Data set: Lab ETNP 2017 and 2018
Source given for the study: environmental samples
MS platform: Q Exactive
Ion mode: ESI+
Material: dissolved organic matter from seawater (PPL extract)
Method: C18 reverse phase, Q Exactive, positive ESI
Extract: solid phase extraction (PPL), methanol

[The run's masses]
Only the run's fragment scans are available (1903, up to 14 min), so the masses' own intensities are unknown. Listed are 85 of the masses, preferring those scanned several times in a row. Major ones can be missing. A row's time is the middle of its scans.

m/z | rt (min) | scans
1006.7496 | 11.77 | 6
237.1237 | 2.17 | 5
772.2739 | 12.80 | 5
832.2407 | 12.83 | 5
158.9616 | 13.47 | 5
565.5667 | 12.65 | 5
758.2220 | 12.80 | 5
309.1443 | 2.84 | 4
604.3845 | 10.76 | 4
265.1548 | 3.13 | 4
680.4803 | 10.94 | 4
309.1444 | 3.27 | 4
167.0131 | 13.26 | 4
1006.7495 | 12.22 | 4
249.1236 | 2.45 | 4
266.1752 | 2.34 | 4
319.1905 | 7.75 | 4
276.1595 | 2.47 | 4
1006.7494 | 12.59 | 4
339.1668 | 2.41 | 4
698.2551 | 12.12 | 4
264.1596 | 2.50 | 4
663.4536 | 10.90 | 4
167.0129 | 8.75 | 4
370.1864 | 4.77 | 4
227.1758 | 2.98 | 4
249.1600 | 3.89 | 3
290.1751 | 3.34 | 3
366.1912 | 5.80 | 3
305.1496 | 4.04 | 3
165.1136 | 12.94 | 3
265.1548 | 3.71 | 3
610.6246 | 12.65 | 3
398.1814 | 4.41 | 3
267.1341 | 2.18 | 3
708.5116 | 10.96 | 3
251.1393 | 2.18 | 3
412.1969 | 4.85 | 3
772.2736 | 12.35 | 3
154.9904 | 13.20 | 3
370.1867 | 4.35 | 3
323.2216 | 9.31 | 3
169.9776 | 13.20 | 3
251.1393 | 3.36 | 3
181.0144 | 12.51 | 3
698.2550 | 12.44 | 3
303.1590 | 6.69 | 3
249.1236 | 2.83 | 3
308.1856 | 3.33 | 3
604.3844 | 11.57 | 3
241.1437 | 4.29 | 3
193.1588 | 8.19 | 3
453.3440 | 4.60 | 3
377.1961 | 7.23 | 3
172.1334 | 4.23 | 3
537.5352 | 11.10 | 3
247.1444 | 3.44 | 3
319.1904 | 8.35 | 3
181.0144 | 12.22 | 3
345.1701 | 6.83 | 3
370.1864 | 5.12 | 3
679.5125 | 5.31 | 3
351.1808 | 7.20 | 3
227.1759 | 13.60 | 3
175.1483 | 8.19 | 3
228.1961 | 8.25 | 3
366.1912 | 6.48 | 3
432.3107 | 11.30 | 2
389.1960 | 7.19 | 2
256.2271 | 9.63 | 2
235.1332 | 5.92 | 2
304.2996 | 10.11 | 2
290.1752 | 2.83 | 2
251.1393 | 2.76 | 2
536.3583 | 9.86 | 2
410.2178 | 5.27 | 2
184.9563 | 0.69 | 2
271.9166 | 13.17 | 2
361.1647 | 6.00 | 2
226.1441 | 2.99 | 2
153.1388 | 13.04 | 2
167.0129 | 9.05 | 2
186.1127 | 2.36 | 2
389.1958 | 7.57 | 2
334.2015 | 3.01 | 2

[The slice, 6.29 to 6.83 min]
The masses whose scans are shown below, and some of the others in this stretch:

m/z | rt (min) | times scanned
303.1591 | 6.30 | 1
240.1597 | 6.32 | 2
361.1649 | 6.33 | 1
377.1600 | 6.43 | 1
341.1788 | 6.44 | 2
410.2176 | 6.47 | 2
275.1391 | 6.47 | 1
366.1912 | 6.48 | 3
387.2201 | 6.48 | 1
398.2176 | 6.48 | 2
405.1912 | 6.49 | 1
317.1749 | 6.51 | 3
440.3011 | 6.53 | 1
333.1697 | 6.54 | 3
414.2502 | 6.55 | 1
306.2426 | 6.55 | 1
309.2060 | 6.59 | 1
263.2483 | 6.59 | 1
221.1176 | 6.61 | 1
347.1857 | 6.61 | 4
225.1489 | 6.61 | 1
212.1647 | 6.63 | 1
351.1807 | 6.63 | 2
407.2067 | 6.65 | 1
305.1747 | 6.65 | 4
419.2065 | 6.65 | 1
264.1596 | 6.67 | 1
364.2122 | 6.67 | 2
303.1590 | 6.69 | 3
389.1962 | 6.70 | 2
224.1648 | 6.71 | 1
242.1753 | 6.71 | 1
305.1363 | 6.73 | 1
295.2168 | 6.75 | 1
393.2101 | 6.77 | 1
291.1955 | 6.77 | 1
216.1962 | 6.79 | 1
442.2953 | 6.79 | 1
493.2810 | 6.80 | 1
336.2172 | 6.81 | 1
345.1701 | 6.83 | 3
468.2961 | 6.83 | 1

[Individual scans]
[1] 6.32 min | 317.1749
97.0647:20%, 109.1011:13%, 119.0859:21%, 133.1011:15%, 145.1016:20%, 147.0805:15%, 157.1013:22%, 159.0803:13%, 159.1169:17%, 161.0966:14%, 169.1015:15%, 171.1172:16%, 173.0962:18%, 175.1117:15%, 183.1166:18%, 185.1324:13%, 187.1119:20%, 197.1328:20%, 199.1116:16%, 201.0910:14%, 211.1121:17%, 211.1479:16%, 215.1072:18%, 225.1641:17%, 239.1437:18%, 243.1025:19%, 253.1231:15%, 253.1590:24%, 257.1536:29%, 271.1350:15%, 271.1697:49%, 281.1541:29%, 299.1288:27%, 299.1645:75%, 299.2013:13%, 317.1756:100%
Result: Level 3: related to the [M+H]+ ion of Psilostachyin B, C=C1C(=O)OC2C1CCC(C)=C1CCC(=O)OC12C, with +C4H6 (+54.0470 Da). Likely C19H24O4, observed as [M+H]+. The link is tentative.
Peak assignments: 97.0647: C6H9O+; 109.1011: C8H13+; 119.0859: C9H11+; 133.1011: C10H13+; 145.1016: C11H13+; 147.0805: C10H11O+; 157.1013: C12H13+; 159.1169: C12H15+; 161.0966: C11H13O+; 169.1015: C13H13+; 171.1172: C13H15+; 175.1117: C12H15O+; 183.1166: C14H15+; 185.1324: C14H17+; 187.1119: C13H15O+; 197.1328: C15H17+; 199.1116: C14H15O+; 201.0910: C13H13O2+; 211.1479: C16H19+; 215.1072: C14H15O2+; 225.1641: C17H21+ (loss of C2H4O4); 239.1437: C17H19O+ (loss of C2H6O3); 253.1590: C18H21O+ (loss of CH2O2 + H2O); 257.1536: C17H21O2+ (loss of C2H4O2); 271.1697: C18H23O2+ (loss of CH2O2); 281.1541: C19H21O2+ (loss of 2 H2O); 299.1645: C19H23O3+ (loss of H2O); 317.1756: C19H25O4+ (precursor)

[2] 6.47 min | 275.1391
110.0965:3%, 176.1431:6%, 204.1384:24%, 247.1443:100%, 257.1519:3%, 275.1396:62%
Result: C15H19N2O3+; most likely C15H18N2O3 as [M+H]+. No structure assigned. Confidence 0.72.
Peak assignments: 176.1431: C12H18N+ (loss of C3HNO3); 204.1384: C13H18NO+ (loss of C2HNO2); 247.1443: C14H19N2O2+ (loss of CO); 275.1396: C15H19N2O3+ (precursor)

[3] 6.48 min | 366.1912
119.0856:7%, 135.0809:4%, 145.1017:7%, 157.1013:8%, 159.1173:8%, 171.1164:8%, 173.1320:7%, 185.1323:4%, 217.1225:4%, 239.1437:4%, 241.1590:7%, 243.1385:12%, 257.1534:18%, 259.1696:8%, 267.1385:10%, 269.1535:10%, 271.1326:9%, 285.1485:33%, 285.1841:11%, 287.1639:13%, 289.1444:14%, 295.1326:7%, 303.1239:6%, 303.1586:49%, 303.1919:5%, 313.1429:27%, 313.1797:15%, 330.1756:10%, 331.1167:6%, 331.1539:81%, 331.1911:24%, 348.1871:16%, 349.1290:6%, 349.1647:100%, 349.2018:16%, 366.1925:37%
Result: C19H28NO6+; most likely C19H24O6 as [M+NH4]+. No structure assigned. Confidence 0.97.
Peak assignments: 119.0856: C9H11+; 145.1017: C11H13+; 157.1013: C12H13+; 159.1173: C12H15+; 171.1164: C13H15+; 173.1320: C13H17+; 185.1323: C14H17+; 217.1225: C14H17O2+; 239.1437: C17H19O+; 241.1590: C17H21O+; 243.1385: C16H19O2+; 257.1534: C17H21O2+; 259.1696: C17H23O2+; 267.1385: C18H19O2+; 269.1535: C18H21O2+; 271.1326: C17H19O3+; 285.1485: C18H21O3+; 287.1639: C18H23O3+ (loss of CH5NO3); 289.1444: C17H21O4+ (loss of C2H7NO2); 295.1326: C19H19O3+; 303.1239: C17H19O5+; 303.1586: C18H23O4+ (loss of CH5NO2); 313.1429: C19H21O4+ (loss of 2 H2O + NH3); 331.1539: C19H23O5+ (loss of H2O + NH3); 349.1647: C19H25O6+ (loss of NH3); 366.1925: C19H28NO6+ (precursor)

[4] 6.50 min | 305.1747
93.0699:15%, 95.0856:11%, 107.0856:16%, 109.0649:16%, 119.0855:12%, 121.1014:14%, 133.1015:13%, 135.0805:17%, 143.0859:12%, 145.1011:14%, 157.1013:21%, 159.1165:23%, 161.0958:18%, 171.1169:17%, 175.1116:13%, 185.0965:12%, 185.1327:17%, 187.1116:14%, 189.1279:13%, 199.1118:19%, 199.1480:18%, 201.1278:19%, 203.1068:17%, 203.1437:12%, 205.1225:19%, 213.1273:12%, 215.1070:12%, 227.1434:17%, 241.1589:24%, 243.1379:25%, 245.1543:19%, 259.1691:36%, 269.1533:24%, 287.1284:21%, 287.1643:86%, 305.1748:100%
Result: Composition C18H25O4+; not identified further. Confidence 1.00.
Peak assignments: 93.0699: C7H9+; 95.0856: C7H11+; 107.0856: C8H11+; 109.0649: C7H9O+; 119.0855: C9H11+; 121.1014: C9H13+; 133.1015: C10H13+; 135.0805: C9H11O+; 143.0859: C11H11+; 145.1011: C11H13+; 157.1013: C12H13+; 159.1165: C12H15+; 161.0958: C11H13O+; 171.1169: C13H15+; 175.1116: C12H15O+; 185.0965: C13H13O+; 185.1327: C14H17+; 187.1116: C13H15O+; 189.1279: C13H17O+; 199.1118: C14H15O+; 199.1480: C15H19+; 201.1278: C14H17O+; 203.1068: C13H15O2+; 203.1437: C14H19O+; 205.1225: C13H17O2+; 213.1273: C15H17O+ (loss of C3H8O3); 215.1070: C14H15O2+ (loss of C4H10O2); 227.1434: C16H19O+ (loss of C2H6O3); 241.1589: C17H21O+ (loss of CH2O2 + H2O); 243.1379: C16H19O2+ (loss of C2H6O2); 245.1543: C16H21O2+ (loss of C2H4O2); 259.1691: C17H23O2+ (loss of CH2O2); 269.1533: C18H21O2+ (loss of 2 H2O); 287.1643: C18H23O3+ (loss of H2O); 305.1748: C18H25O4+ (precursor)

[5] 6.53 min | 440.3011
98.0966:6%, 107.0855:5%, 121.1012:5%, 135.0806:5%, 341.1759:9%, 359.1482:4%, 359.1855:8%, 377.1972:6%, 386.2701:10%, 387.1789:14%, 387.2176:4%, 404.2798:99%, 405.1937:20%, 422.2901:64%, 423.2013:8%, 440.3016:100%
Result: C24H42NO6+; most likely C24H41NO6 as [M+H]+. No structure assigned. Confidence 0.75.
Peak assignments: 98.0966: C6H12N+; 107.0855: C8H11+; 121.1012: C9H13+; 135.0806: C9H11O+; 386.2701: C24H36NO3+ (loss of 3 H2O); 404.2798: C24H38NO4+ (loss of 2 H2O); 422.2901: C24H40NO5+ (loss of H2O); 440.3016: C24H42NO6+ (precursor)

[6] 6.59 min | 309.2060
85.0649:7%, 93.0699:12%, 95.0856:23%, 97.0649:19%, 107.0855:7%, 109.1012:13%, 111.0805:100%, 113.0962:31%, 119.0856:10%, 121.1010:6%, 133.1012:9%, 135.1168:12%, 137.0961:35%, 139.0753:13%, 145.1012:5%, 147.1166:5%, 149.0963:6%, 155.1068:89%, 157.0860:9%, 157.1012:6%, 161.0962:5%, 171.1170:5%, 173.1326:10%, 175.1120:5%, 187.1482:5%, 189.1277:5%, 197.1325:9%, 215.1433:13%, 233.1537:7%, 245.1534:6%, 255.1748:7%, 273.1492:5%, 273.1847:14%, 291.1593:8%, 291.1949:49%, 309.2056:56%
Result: Composition C18H29O4+; not identified further. Confidence 0.99.
Peak assignments: 85.0649: C5H9O+; 93.0699: C7H9+; 95.0856: C7H11+; 97.0649: C6H9O+; 107.0855: C8H11+; 109.1012: C8H13+; 111.0805: C7H11O+; 113.0962: C7H13O+; 119.0856: C9H11+; 121.1010: C9H13+; 133.1012: C10H13+; 135.1168: C10H15+; 137.0961: C9H13O+; 139.0753: C8H11O2+; 145.1012: C11H13+; 147.1166: C11H15+; 149.0963: C10H13O+; 155.1068: C9H15O2+; 157.0860: C8H13O3+; 157.1012: C12H13+; 161.0962: C11H13O+; 173.1326: C13H17+; 175.1120: C12H15O+; 187.1482: C14H19+; 189.1277: C13H17O+; 197.1325: C15H17+; 215.1433: C15H19O+; 233.1537: C15H21O2+ (loss of C3H8O2); 245.1534: C16H21O2+; 255.1748: C18H23O+ (loss of 3 H2O); 273.1847: C18H25O2+ (loss of 2 H2O); 291.1949: C18H27O3+ (loss of H2O); 309.2056: C18H29O4+ (precursor)

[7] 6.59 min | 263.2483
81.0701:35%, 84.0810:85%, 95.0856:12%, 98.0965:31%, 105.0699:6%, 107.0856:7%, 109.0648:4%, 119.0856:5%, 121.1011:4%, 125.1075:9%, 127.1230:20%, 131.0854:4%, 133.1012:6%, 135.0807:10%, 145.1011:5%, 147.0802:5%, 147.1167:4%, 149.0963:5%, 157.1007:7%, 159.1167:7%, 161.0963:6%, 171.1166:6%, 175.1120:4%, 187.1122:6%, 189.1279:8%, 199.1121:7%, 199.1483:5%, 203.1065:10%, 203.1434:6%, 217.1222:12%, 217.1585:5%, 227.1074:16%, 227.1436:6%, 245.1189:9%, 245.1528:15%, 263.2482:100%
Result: Low-mass fragments fit 133.1012 C10H13+, 127.1230 C7H15N2+, 125.1075 C7H13N2+, 121.1011 C9H13+, 119.0856 C9H11+, 107.0856 C8H11+, 105.0699 C8H9+, 98.0965 C6H12N+, 95.0856 C7H11+, 84.0810 C5H10N+, 81.0701 C6H9+. Possible markers: 84.0810 (lysine or pipecolate immonium). Tentative formulas, best first: C17H31N2+, score 0.32. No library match.

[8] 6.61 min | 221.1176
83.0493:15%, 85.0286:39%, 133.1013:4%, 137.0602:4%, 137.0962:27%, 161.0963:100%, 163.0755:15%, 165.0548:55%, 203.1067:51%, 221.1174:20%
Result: Composition C13H17O3+; not identified further. Confidence 1.00.
Peak assignments: 83.0493: C5H7O+; 85.0286: C4H5O2+; 137.0962: C9H13O+ (loss of C4H4O2); 161.0963: C11H13O+ (loss of C2H4O2); 163.0755: C10H11O2+ (loss of C3H6O); 165.0548: C9H9O3+ (loss of C4H8); 203.1067: C13H15O2+ (loss of H2O); 221.1174: C13H17O3+ (precursor)

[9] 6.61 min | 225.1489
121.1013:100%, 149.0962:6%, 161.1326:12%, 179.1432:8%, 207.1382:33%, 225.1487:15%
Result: C13H21O3+; most likely C13H20O3 as [M+H]+. No structure assigned. Confidence 0.93.
Peak assignments: 121.1013: C9H13+; 149.0962: C10H13O+ (loss of C3H8O2); 161.1326: C12H17+ (loss of CH2O2 + H2O); 179.1432: C12H19O+ (loss of CH2O2); 207.1382: C13H19O2+ (loss of H2O); 225.1487: C13H21O3+ (precursor)

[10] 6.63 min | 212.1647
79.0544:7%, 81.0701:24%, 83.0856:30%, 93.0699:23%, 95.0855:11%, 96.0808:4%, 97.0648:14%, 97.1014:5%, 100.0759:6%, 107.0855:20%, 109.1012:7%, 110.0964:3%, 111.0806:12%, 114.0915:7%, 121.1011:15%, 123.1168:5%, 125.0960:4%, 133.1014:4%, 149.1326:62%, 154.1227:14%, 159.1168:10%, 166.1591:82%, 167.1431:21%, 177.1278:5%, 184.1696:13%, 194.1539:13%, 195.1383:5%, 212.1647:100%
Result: Composition C12H22NO2+; not identified further. Confidence 1.00.
Peak assignments: 79.0544: C6H7+; 81.0701: C6H9+; 83.0856: C6H11+; 93.0699: C7H9+; 95.0855: C7H11+; 96.0808: C6H10N+; 97.0648: C6H9O+; 97.1014: C7H13+; 100.0759: C5H10NO+; 107.0855: C8H11+; 109.1012: C8H13+; 111.0806: C7H11O+; 114.0915: C6H12NO+ (loss of C6H10O); 121.1011: C9H13+ (loss of C3H9NO2); 123.1168: C9H15+ (loss of C3H7NO2); 125.0960: C8H13O+ (loss of C4H9NO); 133.1014: C10H13+; 149.1326: C11H17+ (loss of CH5NO2); 154.1227: C9H16NO+ (loss of C3H6O); 159.1168: C12H15+ (loss of 2 H2O + NH3); 166.1591: C11H20N+ (loss of CH2O2); 167.1431: C11H19O+ (loss of CH3NO); 177.1278: C12H17O+ (loss of H2O + NH3); 184.1696: C11H22NO+ (loss of CO); 194.1539: C12H20NO+ (loss of H2O); 195.1383: C12H19O2+ (loss of NH3); 212.1647: C12H22NO2+ (precursor)

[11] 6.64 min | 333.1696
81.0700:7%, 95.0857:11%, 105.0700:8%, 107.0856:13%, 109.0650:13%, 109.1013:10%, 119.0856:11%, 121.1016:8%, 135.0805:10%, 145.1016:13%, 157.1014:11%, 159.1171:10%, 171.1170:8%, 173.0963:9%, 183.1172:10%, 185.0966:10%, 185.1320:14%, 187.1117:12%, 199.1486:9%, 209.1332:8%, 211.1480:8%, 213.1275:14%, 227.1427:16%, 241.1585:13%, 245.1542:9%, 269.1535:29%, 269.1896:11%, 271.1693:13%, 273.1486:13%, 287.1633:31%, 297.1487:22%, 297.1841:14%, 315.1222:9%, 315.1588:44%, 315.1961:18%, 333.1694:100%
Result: Composition C19H25O5+; not identified further. Confidence 1.00.
Peak assignments: 81.0700: C6H9+; 95.0857: C7H11+; 105.0700: C8H9+; 107.0856: C8H11+; 109.0650: C7H9O+; 109.1013: C8H13+; 119.0856: C9H11+; 121.1016: C9H13+; 135.0805: C9H11O+; 145.1016: C11H13+; 157.1014: C12H13+; 159.1171: C12H15+; 171.1170: C13H15+; 173.0963: C12H13O+; 183.1172: C14H15+; 185.0966: C13H13O+; 185.1320: C14H17+; 187.1117: C13H15O+; 199.1486: C15H19+; 209.1332: C16H17+; 211.1480: C16H19+; 213.1275: C15H17O+; 227.1427: C16H19O+; 241.1585: C17H21O+ (loss of C2H4O4); 245.1542: C16H21O2+ (loss of C3H4O3); 269.1535: C18H21O2+ (loss of CH2O2 + H2O); 271.1693: C18H23O2+ (loss of CH2O3); 273.1486: C17H21O3+ (loss of C2H4O2); 287.1633: C18H23O3+ (loss of CH2O2); 297.1487: C19H21O3+ (loss of 2 H2O); 315.1588: C19H23O4+ (loss of H2O); 333.1694: C19H25O5+ (precursor)

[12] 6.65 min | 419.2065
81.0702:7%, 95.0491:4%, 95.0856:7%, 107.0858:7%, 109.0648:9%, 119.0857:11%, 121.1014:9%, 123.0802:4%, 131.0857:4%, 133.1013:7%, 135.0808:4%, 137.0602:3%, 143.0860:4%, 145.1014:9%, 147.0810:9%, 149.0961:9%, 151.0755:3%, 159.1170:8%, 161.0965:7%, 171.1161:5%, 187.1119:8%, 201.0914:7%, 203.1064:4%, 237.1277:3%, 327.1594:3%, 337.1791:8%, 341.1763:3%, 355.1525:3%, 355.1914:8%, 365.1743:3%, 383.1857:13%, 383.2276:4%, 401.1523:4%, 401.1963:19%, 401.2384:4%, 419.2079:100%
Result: C23H31O7+; most likely C23H30O7 as [M+H]+. No structure assigned. Confidence 0.83.
Peak assignments: 81.0702: C6H9+; 95.0491: C6H7O+; 95.0856: C7H11+; 107.0858: C8H11+; 109.0648: C7H9O+; 119.0857: C9H11+; 121.1014: C9H13+; 123.0802: C8H11O+; 131.0857: C10H11+; 133.1013: C10H13+; 135.0808: C9H11O+; 137.0602: C8H9O2+; 143.0860: C11H11+; 145.1014: C11H13+; 147.0810: C10H11O+; 149.0961: C10H13O+; 151.0755: C9H11O2+; 159.1170: C12H15+; 161.0965: C11H13O+; 171.1161: C13H15+; 187.1119: C13H15O+; 201.0914: C13H13O2+; 203.1064: C13H15O2+; 237.1277: C17H17O+; 327.1594: C20H23O4+ (loss of C3H8O3); 337.1791: C22H25O3+; 341.1763: C21H25O4+ (loss of C2H6O3); 355.1525: C21H23O5+; 355.1914: C22H27O4+ (loss of CH2O2 + H2O); 365.1743: C23H25O4+ (loss of 3 H2O); 383.1857: C23H27O5+ (loss of 2 H2O); 401.1963: C23H29O6+ (loss of H2O); 419.2079: C23H31O7+ (precursor)

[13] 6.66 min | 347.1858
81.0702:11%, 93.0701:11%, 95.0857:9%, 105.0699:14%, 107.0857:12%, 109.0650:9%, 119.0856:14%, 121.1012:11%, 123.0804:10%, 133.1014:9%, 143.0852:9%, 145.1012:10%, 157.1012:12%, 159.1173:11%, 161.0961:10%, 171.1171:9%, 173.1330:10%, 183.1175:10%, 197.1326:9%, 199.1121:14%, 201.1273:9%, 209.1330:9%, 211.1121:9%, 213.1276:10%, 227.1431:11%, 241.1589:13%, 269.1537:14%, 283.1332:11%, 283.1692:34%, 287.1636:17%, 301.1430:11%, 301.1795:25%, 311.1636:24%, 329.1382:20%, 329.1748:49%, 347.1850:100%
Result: Composition C20H27O5+; not identified further. Confidence 1.00.
Peak assignments: 81.0702: C6H9+; 93.0701: C7H9+; 95.0857: C7H11+; 105.0699: C8H9+; 107.0857: C8H11+; 109.0650: C7H9O+; 119.0856: C9H11+; 121.1012: C9H13+; 123.0804: C8H11O+; 133.1014: C10H13+; 143.0852: C11H11+; 145.1012: C11H13+; 157.1012: C12H13+; 159.1173: C12H15+; 161.0961: C11H13O+; 171.1171: C13H15+; 173.1330: C13H17+; 183.1175: C14H15+; 197.1326: C15H17+; 199.1121: C14H15O+; 201.1273: C14H17O+; 209.1330: C16H17+; 211.1121: C15H15O+; 213.1276: C15H17O+; 227.1431: C16H19O+; 241.1589: C17H21O+; 269.1537: C18H21O2+ (loss of C2H6O3); 283.1332: C18H19O3+; 283.1692: C19H23O2+ (loss of CH2O2 + H2O); 287.1636: C18H23O3+ (loss of C2H4O2); 301.1430: C18H21O4+ (loss of C2H6O); 301.1795: C19H25O3+ (loss of CH2O2); 311.1636: C20H23O3+ (loss of 2 H2O); 329.1748: C20H25O4+ (loss of H2O); 347.1850: C20H27O5+ (precursor)

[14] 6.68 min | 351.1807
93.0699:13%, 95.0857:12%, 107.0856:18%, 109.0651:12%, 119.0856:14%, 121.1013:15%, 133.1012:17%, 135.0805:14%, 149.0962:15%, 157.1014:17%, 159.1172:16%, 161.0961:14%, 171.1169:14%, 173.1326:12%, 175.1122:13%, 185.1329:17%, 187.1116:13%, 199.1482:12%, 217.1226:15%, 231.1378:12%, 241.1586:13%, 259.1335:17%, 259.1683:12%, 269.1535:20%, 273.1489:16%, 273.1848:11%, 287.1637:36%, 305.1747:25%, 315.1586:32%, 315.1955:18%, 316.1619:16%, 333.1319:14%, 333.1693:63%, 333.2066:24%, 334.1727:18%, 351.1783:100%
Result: Composition C19H27O6+; not identified further. Confidence 1.00.
Peak assignments: 93.0699: C7H9+; 95.0857: C7H11+; 107.0856: C8H11+; 109.0651: C7H9O+; 119.0856: C9H11+; 121.1013: C9H13+; 133.1012: C10H13+; 135.0805: C9H11O+; 149.0962: C10H13O+; 157.1014: C12H13+; 159.1172: C12H15+; 161.0961: C11H13O+; 171.1169: C13H15+; 173.1326: C13H17+; 175.1122: C12H15O+; 185.1329: C14H17+; 187.1116: C13H15O+; 199.1482: C15H19+; 217.1226: C14H17O2+; 231.1378: C15H19O2+; 241.1586: C17H21O+; 259.1335: C16H19O3+ (loss of C3H8O3); 259.1683: C17H23O2+ (loss of C2H4O4); 269.1535: C18H21O2+; 273.1489: C17H21O3+ (loss of C2H6O3); 273.1848: C18H25O2+ (loss of CH2O4); 287.1637: C18H23O3+ (loss of CH2O2 + H2O); 305.1747: C18H25O4+ (loss of CH2O2); 315.1586: C19H23O4+ (loss of 2 H2O); 333.1693: C19H25O5+ (loss of H2O); 351.1783: C19H27O6+ (precursor)

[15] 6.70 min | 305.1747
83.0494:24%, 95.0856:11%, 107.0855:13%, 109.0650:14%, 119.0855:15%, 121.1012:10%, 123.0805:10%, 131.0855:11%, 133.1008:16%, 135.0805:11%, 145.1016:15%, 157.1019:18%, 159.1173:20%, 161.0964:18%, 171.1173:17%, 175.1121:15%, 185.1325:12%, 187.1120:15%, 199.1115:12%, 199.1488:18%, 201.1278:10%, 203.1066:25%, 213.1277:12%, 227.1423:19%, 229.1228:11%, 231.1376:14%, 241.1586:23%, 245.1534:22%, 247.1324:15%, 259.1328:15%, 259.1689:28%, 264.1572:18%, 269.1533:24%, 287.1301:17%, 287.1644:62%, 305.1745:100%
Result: Composition C18H25O4+; not identified further. Confidence 1.00.
Peak assignments: 83.0494: C5H7O+; 95.0856: C7H11+; 107.0855: C8H11+; 109.0650: C7H9O+; 119.0855: C9H11+; 121.1012: C9H13+; 123.0805: C8H11O+; 131.0855: C10H11+; 133.1008: C10H13+; 135.0805: C9H11O+; 145.1016: C11H13+; 157.1019: C12H13+; 159.1173: C12H15+; 161.0964: C11H13O+; 171.1173: C13H15+; 175.1121: C12H15O+; 185.1325: C14H17+; 187.1120: C13H15O+; 199.1115: C14H15O+; 199.1488: C15H19+; 201.1278: C14H17O+; 203.1066: C13H15O2+; 213.1277: C15H17O+ (loss of C3H8O3); 227.1423: C16H19O+ (loss of C2H6O3); 229.1228: C15H17O2+ (loss of C3H8O2); 231.1376: C15H19O2+ (loss of C3H6O2); 241.1586: C17H21O+ (loss of CH2O2 + H2O); 245.1534: C16H21O2+ (loss of C2H4O2); 247.1324: C15H19O3+ (loss of C3H6O); 259.1328: C16H19O3+ (loss of C2H6O); 259.1689: C17H23O2+ (loss of CH2O2); 269.1533: C18H21O2+ (loss of 2 H2O); 287.1644: C18H23O3+ (loss of H2O); 305.1745: C18H25O4+ (precursor)

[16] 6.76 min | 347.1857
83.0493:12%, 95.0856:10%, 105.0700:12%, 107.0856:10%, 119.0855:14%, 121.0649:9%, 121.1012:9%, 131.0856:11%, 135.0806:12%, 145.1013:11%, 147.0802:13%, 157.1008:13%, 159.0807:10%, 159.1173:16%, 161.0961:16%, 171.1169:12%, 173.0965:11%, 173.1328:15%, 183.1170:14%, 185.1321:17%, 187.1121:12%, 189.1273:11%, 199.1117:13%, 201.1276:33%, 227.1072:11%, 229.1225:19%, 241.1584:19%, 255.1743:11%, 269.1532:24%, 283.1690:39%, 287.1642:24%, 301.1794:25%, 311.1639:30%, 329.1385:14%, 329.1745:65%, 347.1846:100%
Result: Composition C20H27O5+; not identified further. Confidence 1.00.
Peak assignments: 83.0493: C5H7O+; 95.0856: C7H11+; 105.0700: C8H9+; 107.0856: C8H11+; 119.0855: C9H11+; 121.0649: C8H9O+; 121.1012: C9H13+; 131.0856: C10H11+; 135.0806: C9H11O+; 145.1013: C11H13+; 147.0802: C10H11O+; 157.1008: C12H13+; 159.0807: C11H11O+; 159.1173: C12H15+; 161.0961: C11H13O+; 171.1169: C13H15+; 173.0965: C12H13O+; 173.1328: C13H17+; 183.1170: C14H15+; 185.1321: C14H17+; 187.1121: C13H15O+; 189.1273: C13H17O+; 199.1117: C14H15O+; 201.1276: C14H17O+; 227.1072: C15H15O2+; 229.1225: C15H17O2+; 241.1584: C17H21O+; 255.1743: C18H23O+ (loss of C2H4O4); 269.1532: C18H21O2+ (loss of C2H6O3); 283.1690: C19H23O2+ (loss of CH2O2 + H2O); 287.1642: C18H23O3+ (loss of C2H4O2); 301.1794: C19H25O3+ (loss of CH2O2); 311.1639: C20H23O3+ (loss of 2 H2O); 329.1745: C20H25O4+ (loss of H2O); 347.1846: C20H27O5+ (precursor)

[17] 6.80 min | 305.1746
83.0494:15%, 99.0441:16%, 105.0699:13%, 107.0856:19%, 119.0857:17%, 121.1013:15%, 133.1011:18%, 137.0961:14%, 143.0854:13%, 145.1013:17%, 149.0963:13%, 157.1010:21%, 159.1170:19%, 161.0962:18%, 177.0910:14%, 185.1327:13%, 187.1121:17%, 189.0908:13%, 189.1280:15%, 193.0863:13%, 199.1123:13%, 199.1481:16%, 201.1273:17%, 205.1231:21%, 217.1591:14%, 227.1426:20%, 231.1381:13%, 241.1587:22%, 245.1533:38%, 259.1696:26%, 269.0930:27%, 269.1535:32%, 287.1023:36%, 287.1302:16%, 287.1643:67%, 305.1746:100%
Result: Composition C18H25O4+; not identified further. Confidence 1.00.
Peak assignments: 83.0494: C5H7O+; 99.0441: C5H7O2+; 105.0699: C8H9+; 107.0856: C8H11+; 119.0857: C9H11+; 121.1013: C9H13+; 133.1011: C10H13+; 137.0961: C9H13O+; 143.0854: C11H11+; 145.1013: C11H13+; 149.0963: C10H13O+; 157.1010: C12H13+; 159.1170: C12H15+; 161.0962: C11H13O+; 177.0910: C11H13O2+; 185.1327: C14H17+; 187.1121: C13H15O+; 189.0908: C12H13O2+; 189.1280: C13H17O+; 193.0863: C11H13O3+; 199.1123: C14H15O+; 199.1481: C15H19+; 201.1273: C14H17O+; 205.1231: C13H17O2+; 217.1591: C15H21O+ (loss of C3H4O3); 227.1426: C16H19O+ (loss of C2H6O3); 231.1381: C15H19O2+ (loss of C3H6O2); 241.1587: C17H21O+ (loss of CH2O2 + H2O); 245.1533: C16H21O2+ (loss of C2H4O2); 259.1696: C17H23O2+ (loss of CH2O2); 269.1535: C18H21O2+ (loss of 2 H2O); 287.1643: C18H23O3+ (loss of H2O); 305.1746: C18H25O4+ (precursor)

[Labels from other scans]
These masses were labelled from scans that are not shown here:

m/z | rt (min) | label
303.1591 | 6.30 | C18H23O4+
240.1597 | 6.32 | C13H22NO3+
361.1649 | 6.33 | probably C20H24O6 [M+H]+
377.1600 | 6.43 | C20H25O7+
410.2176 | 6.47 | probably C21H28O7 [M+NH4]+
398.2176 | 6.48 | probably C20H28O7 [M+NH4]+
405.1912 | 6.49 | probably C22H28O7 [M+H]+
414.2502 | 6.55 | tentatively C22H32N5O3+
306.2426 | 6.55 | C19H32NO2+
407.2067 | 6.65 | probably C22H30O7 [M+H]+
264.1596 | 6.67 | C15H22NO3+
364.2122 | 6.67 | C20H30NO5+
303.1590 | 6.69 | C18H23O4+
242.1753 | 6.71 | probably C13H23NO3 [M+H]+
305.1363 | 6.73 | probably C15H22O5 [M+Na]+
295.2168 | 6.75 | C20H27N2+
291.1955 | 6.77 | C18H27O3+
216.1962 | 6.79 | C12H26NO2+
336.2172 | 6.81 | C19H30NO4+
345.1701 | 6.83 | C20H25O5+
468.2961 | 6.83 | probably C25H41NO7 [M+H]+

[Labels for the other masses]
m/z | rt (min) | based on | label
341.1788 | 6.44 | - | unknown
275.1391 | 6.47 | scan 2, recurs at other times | probably C15H18N2O3 [M+H]+ (perhaps background, or a peak's tail)
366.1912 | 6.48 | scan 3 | probably C19H24O6 [M+NH4]+
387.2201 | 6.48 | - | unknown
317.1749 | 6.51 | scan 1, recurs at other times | probably C19H24O4 [M+H]+ (perhaps background, or a peak's tail)
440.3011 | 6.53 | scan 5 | probably C24H41NO6 [M+H]+
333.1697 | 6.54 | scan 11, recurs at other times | C19H25O5+ (perhaps background, or a peak's tail)
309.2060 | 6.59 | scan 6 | C18H29O4+
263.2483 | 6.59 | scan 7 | unknown
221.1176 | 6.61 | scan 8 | C13H17O3+
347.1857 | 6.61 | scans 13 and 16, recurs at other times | C20H27O5+ (perhaps background, or a peak's tail)
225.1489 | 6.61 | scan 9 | probably C13H20O3 [M+H]+
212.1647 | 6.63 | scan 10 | C12H22NO2+
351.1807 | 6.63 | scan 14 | C19H27O6+
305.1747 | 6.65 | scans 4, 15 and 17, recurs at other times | C18H25O4+ (perhaps background, or a peak's tail)
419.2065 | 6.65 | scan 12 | probably C23H30O7 [M+H]+
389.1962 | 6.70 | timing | probably [M+H-H2O]+ of the molecule that gives 407.2067 (C22H30O7)
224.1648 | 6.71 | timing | probably [M+H-H2O]+ of the molecule that gives 242.1753 (C13H23NO3)
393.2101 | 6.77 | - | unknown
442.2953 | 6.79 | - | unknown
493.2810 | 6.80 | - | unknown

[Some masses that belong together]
- At 6.65 min, 2 masses probably come from one molecule, C22H30O7: 407.2067 [M+H]+ and 389.1962 [M+H-H2O]+.
- At 6.71 min, 2 masses probably come from one molecule, C13H23NO3: 242.1753 [M+H]+ and 224.1648 [M+H-H2O]+.